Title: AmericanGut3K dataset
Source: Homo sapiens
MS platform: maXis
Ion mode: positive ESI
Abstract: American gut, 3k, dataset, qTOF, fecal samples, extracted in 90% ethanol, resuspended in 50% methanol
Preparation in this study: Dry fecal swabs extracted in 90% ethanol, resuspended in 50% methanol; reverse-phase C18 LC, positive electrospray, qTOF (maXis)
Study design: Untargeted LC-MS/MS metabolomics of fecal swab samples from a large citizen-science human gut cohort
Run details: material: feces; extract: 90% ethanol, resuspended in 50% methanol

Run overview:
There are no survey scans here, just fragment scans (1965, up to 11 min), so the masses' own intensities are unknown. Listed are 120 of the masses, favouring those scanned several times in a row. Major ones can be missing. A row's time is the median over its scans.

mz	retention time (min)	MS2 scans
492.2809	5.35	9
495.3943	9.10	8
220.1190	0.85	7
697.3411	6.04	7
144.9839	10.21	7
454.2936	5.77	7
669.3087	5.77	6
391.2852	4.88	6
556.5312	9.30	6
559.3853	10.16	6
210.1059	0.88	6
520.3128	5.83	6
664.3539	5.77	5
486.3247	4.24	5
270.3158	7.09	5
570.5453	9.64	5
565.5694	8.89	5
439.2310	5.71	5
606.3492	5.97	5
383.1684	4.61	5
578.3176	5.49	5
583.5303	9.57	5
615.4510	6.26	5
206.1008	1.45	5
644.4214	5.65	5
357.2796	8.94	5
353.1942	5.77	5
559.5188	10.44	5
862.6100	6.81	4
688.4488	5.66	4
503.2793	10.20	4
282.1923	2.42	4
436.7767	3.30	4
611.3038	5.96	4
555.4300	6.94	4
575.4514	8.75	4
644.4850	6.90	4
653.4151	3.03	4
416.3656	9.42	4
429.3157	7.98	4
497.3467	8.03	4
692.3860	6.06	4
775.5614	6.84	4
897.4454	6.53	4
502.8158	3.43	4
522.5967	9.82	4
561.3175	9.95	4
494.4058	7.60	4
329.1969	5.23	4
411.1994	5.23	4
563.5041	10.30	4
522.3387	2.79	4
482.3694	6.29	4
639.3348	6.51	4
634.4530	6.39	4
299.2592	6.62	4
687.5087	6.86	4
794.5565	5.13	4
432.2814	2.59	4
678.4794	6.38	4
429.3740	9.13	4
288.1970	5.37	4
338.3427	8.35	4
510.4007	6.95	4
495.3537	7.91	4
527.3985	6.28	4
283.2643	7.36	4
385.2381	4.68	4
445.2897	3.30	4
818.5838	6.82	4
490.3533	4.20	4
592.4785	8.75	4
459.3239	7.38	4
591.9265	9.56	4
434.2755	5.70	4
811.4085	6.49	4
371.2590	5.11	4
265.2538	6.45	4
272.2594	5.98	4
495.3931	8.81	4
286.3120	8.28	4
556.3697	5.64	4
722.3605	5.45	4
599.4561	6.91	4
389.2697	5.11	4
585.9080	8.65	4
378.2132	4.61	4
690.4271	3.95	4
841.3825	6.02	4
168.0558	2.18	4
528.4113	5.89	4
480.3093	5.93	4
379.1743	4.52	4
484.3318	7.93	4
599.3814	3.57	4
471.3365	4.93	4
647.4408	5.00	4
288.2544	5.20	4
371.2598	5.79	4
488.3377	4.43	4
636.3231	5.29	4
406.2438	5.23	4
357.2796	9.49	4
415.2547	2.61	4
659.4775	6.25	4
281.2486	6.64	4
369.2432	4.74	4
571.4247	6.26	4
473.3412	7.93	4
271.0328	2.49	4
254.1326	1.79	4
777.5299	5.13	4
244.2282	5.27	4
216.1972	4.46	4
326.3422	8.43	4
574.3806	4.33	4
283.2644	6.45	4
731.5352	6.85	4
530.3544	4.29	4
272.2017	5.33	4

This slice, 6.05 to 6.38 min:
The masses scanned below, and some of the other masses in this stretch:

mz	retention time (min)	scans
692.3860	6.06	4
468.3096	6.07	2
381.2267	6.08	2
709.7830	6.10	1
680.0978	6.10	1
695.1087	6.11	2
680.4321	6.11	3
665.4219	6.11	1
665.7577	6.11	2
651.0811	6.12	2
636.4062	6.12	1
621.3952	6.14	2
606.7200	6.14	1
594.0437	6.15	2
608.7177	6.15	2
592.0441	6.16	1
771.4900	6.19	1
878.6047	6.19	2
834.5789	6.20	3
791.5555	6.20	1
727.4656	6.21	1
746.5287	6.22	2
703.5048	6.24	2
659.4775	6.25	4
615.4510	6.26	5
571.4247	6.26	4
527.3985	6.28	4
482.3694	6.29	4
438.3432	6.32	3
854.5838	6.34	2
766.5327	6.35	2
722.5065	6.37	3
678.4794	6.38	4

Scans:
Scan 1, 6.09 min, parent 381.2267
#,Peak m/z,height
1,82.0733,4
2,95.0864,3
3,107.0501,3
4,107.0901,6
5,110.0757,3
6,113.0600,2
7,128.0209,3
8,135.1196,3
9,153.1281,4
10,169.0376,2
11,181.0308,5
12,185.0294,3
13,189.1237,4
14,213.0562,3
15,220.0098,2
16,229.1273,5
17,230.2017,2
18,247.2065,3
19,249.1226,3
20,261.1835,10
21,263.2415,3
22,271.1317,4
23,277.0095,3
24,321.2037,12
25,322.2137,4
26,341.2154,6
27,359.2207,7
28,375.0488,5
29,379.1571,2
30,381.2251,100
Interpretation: Tentative composition C21H33O6+.

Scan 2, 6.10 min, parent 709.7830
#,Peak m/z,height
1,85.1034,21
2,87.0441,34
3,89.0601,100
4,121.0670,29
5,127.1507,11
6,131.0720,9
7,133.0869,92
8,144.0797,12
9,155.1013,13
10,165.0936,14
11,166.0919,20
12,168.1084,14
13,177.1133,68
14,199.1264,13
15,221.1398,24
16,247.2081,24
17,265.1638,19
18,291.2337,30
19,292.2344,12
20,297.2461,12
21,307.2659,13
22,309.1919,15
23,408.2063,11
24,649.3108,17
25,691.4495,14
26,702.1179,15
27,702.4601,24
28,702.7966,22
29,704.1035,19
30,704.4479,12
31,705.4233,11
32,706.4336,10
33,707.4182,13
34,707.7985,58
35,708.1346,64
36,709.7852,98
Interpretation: Fragments with one fitting formula: 144.0797 C10H10N+, 89.0601 C4H9O2+, 87.0441 C4H7O2+. Commonly read as 89.0601 (polyethylene glycol unit), though other structures fit.

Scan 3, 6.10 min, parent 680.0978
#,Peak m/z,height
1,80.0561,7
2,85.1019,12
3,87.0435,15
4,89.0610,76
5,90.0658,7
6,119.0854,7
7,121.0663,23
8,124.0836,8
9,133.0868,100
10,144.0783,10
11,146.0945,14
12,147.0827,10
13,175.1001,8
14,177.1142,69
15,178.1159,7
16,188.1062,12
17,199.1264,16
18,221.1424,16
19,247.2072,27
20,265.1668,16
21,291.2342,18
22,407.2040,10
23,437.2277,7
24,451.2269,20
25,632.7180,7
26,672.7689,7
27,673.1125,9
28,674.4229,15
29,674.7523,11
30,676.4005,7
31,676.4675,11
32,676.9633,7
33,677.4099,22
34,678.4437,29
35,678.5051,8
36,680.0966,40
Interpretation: Fragments with one fitting formula: 119.0854 C9H11+, 87.0435 C4H7O2+, 85.1019 C6H13+.

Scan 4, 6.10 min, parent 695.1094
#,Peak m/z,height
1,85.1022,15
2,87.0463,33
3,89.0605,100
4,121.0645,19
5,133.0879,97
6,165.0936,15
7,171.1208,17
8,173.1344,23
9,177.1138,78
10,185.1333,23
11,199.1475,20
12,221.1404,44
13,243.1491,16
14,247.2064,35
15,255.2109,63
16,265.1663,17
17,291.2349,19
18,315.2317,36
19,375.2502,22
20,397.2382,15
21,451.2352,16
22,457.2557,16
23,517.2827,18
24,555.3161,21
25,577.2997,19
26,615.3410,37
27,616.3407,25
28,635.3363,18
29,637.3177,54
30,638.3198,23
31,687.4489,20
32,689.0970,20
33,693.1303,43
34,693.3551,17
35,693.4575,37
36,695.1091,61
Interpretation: Fragments with one fitting formula: 89.0605 C4H9O2+. Commonly read as 89.0605 (polyethylene glycol unit), though other structures fit.

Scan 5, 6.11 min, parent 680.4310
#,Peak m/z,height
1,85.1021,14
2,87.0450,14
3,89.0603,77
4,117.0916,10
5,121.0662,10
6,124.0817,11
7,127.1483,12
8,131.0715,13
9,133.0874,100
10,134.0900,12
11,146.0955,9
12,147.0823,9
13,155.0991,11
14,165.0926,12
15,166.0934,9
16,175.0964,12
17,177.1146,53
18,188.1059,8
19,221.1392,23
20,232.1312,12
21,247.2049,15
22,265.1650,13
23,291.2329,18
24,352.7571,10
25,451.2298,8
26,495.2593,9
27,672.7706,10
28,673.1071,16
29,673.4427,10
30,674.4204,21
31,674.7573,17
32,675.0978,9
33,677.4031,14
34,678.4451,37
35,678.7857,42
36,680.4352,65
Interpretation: Fragments with one fitting formula: 146.0955 C10H12N+, 127.1483 C9H19+, 117.0916 C6H13O2+, 89.0603 C4H9O2+. Commonly read as 89.0603 (polyethylene glycol unit), though other structures fit.

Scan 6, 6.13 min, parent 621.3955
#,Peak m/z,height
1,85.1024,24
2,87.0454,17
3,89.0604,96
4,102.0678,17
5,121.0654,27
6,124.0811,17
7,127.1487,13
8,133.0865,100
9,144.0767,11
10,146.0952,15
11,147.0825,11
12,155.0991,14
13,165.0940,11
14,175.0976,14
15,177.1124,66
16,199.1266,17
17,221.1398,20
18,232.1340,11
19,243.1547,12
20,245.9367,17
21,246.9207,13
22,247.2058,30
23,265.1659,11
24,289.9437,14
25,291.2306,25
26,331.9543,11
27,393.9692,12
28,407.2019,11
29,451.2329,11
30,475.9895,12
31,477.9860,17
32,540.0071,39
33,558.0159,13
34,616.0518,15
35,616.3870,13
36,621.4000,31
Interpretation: Fragments with one fitting formula: 127.1487 C9H19+, 121.0654 C8H9O+, 89.0604 C4H9O2+. Commonly read as 89.0604 (polyethylene glycol unit), though other structures fit.

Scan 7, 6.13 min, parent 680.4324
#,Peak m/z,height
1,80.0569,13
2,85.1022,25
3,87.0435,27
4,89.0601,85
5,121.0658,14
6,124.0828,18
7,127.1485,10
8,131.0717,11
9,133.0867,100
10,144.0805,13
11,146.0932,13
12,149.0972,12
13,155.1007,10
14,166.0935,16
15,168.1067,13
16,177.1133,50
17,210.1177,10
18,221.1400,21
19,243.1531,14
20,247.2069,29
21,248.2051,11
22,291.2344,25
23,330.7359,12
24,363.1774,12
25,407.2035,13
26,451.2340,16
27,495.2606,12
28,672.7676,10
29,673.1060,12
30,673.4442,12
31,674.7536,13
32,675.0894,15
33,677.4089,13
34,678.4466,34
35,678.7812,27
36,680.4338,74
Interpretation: Fragments with one fitting formula: 144.0805 C10H10N+, 127.1485 C9H19+, 89.0601 C4H9O2+, 87.0435 C4H7O2+. Commonly read as 89.0601 (polyethylene glycol unit), though other structures fit.

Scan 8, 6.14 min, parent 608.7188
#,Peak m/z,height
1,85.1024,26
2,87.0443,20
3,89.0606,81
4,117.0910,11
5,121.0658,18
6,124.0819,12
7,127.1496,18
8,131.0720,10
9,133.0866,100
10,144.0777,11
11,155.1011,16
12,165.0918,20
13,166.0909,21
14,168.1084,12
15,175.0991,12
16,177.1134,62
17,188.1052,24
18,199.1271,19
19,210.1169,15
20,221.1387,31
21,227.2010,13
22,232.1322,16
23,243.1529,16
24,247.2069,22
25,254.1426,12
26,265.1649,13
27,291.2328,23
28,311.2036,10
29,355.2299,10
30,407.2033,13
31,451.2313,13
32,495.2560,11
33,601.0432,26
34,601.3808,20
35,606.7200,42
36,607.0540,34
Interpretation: Fragments with one fitting formula: 117.0910 C6H13O2+, 89.0606 C4H9O2+, 87.0443 C4H7O2+. Commonly read as 89.0606 (polyethylene glycol unit), though other structures fit.

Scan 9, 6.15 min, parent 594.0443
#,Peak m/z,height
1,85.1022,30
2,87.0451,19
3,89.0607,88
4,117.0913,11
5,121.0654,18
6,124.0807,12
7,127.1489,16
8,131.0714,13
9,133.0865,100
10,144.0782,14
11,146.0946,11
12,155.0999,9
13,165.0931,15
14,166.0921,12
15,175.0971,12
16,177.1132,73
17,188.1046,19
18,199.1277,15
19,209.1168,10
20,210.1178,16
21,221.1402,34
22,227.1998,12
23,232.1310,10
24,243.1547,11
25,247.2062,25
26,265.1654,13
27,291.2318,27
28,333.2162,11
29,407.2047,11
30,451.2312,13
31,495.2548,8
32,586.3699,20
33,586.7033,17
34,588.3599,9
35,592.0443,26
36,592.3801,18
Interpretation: Fragments with one fitting formula: 127.1489 C9H19+, 121.0654 C8H9O+, 117.0913 C6H13O2+.

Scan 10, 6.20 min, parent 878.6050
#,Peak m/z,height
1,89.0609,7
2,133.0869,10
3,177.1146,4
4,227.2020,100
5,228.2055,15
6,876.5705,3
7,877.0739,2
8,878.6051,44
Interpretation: Tentative composition C42H88NO17+. This ion alone may not settle the call.

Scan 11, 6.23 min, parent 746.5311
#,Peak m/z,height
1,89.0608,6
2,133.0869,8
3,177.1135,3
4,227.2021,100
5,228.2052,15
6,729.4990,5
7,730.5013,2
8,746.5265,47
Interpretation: Tentative composition C36H76NO14+. This scan alone may not settle the call.

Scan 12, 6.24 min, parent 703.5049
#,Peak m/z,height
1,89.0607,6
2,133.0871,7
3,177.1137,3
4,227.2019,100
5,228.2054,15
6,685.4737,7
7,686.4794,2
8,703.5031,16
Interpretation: Tentative composition C34H72NO13+. The selected precursor is its M+1 isotope peak.

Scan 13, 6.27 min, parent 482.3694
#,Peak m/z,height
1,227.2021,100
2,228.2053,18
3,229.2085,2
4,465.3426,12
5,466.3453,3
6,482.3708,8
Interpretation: Tentative composition C24H52NO8+. This spectrum alone may not be enough to confirm it.

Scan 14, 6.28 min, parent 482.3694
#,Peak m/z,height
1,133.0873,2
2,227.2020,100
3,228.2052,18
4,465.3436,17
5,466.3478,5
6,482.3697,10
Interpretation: Tentative composition C24H52NO8+. This spectrum alone may not be enough to confirm it.

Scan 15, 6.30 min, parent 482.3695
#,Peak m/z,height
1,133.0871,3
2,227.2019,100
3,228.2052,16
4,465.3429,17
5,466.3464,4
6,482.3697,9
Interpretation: Tentative composition C24H52NO8+. This spectrum alone may not be enough to confirm it.

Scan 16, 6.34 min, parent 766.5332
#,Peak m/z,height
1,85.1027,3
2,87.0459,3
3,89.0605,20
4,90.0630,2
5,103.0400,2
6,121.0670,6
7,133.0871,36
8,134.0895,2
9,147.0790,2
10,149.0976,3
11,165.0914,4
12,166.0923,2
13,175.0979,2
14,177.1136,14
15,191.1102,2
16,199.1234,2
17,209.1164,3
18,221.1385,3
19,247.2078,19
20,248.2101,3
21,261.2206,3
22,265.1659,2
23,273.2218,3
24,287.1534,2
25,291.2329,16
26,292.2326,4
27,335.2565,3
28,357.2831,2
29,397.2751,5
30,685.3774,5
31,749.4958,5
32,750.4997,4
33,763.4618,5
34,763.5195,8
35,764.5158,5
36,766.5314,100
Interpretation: Tentative composition C39H76NO13+. This scan alone may not settle the call.

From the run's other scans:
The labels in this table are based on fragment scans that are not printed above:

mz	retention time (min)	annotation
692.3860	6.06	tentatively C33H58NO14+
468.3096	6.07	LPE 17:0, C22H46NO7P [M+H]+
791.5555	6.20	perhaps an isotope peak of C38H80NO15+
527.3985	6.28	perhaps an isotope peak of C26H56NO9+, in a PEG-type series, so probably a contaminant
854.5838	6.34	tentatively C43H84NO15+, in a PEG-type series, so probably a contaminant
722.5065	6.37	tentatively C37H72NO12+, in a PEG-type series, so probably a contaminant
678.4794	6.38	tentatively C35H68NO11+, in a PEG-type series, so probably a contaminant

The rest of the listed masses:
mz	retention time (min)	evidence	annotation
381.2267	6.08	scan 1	tentatively C21H33O6+
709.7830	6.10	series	probably a PEG-type polymer or detergent, one of a series with steps of C2H4O
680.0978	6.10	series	probably a PEG-type polymer or detergent, one of a series with steps of C2H4O
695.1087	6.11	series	probably a PEG-type polymer or detergent, one of a series with steps of C2H4O
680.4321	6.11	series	probably a PEG-type polymer or detergent, one of a series with steps of C2H4O
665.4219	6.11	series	probably a PEG-type polymer or detergent, one of a series with steps of C2H4O
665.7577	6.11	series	probably a PEG-type polymer or detergent, one of a series with steps of C2H4O
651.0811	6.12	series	probably a PEG-type polymer or detergent, one of a series with steps of C2H4O
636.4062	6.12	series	probably a PEG-type polymer or detergent, one of a series with steps of C2H4O
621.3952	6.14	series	probably a PEG-type polymer or detergent, one of a series with steps of C2H4O
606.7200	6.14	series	probably a PEG-type polymer or detergent, one of a series with steps of C2H4O
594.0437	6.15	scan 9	unknown
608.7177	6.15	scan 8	unknown
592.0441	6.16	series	probably a PEG-type polymer or detergent, one of a series with steps of C2H4O
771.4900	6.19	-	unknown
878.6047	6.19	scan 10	tentatively C42H88NO17+
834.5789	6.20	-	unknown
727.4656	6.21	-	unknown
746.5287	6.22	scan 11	tentatively C36H76NO14+
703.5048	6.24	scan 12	perhaps an isotope peak of C34H72NO13+, in a PEG-type series, so probably a contaminant
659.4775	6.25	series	probably a PEG-type polymer or detergent, one of a series with steps of C2H4O
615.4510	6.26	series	probably a PEG-type polymer or detergent, one of a series with steps of C2H4O
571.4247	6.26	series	probably a PEG-type polymer or detergent, one of a series with steps of C2H4O
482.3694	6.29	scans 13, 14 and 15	tentatively C24H52NO8+
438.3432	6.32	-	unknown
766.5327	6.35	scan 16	tentatively C39H76NO13+, in a PEG-type series, so probably a contaminant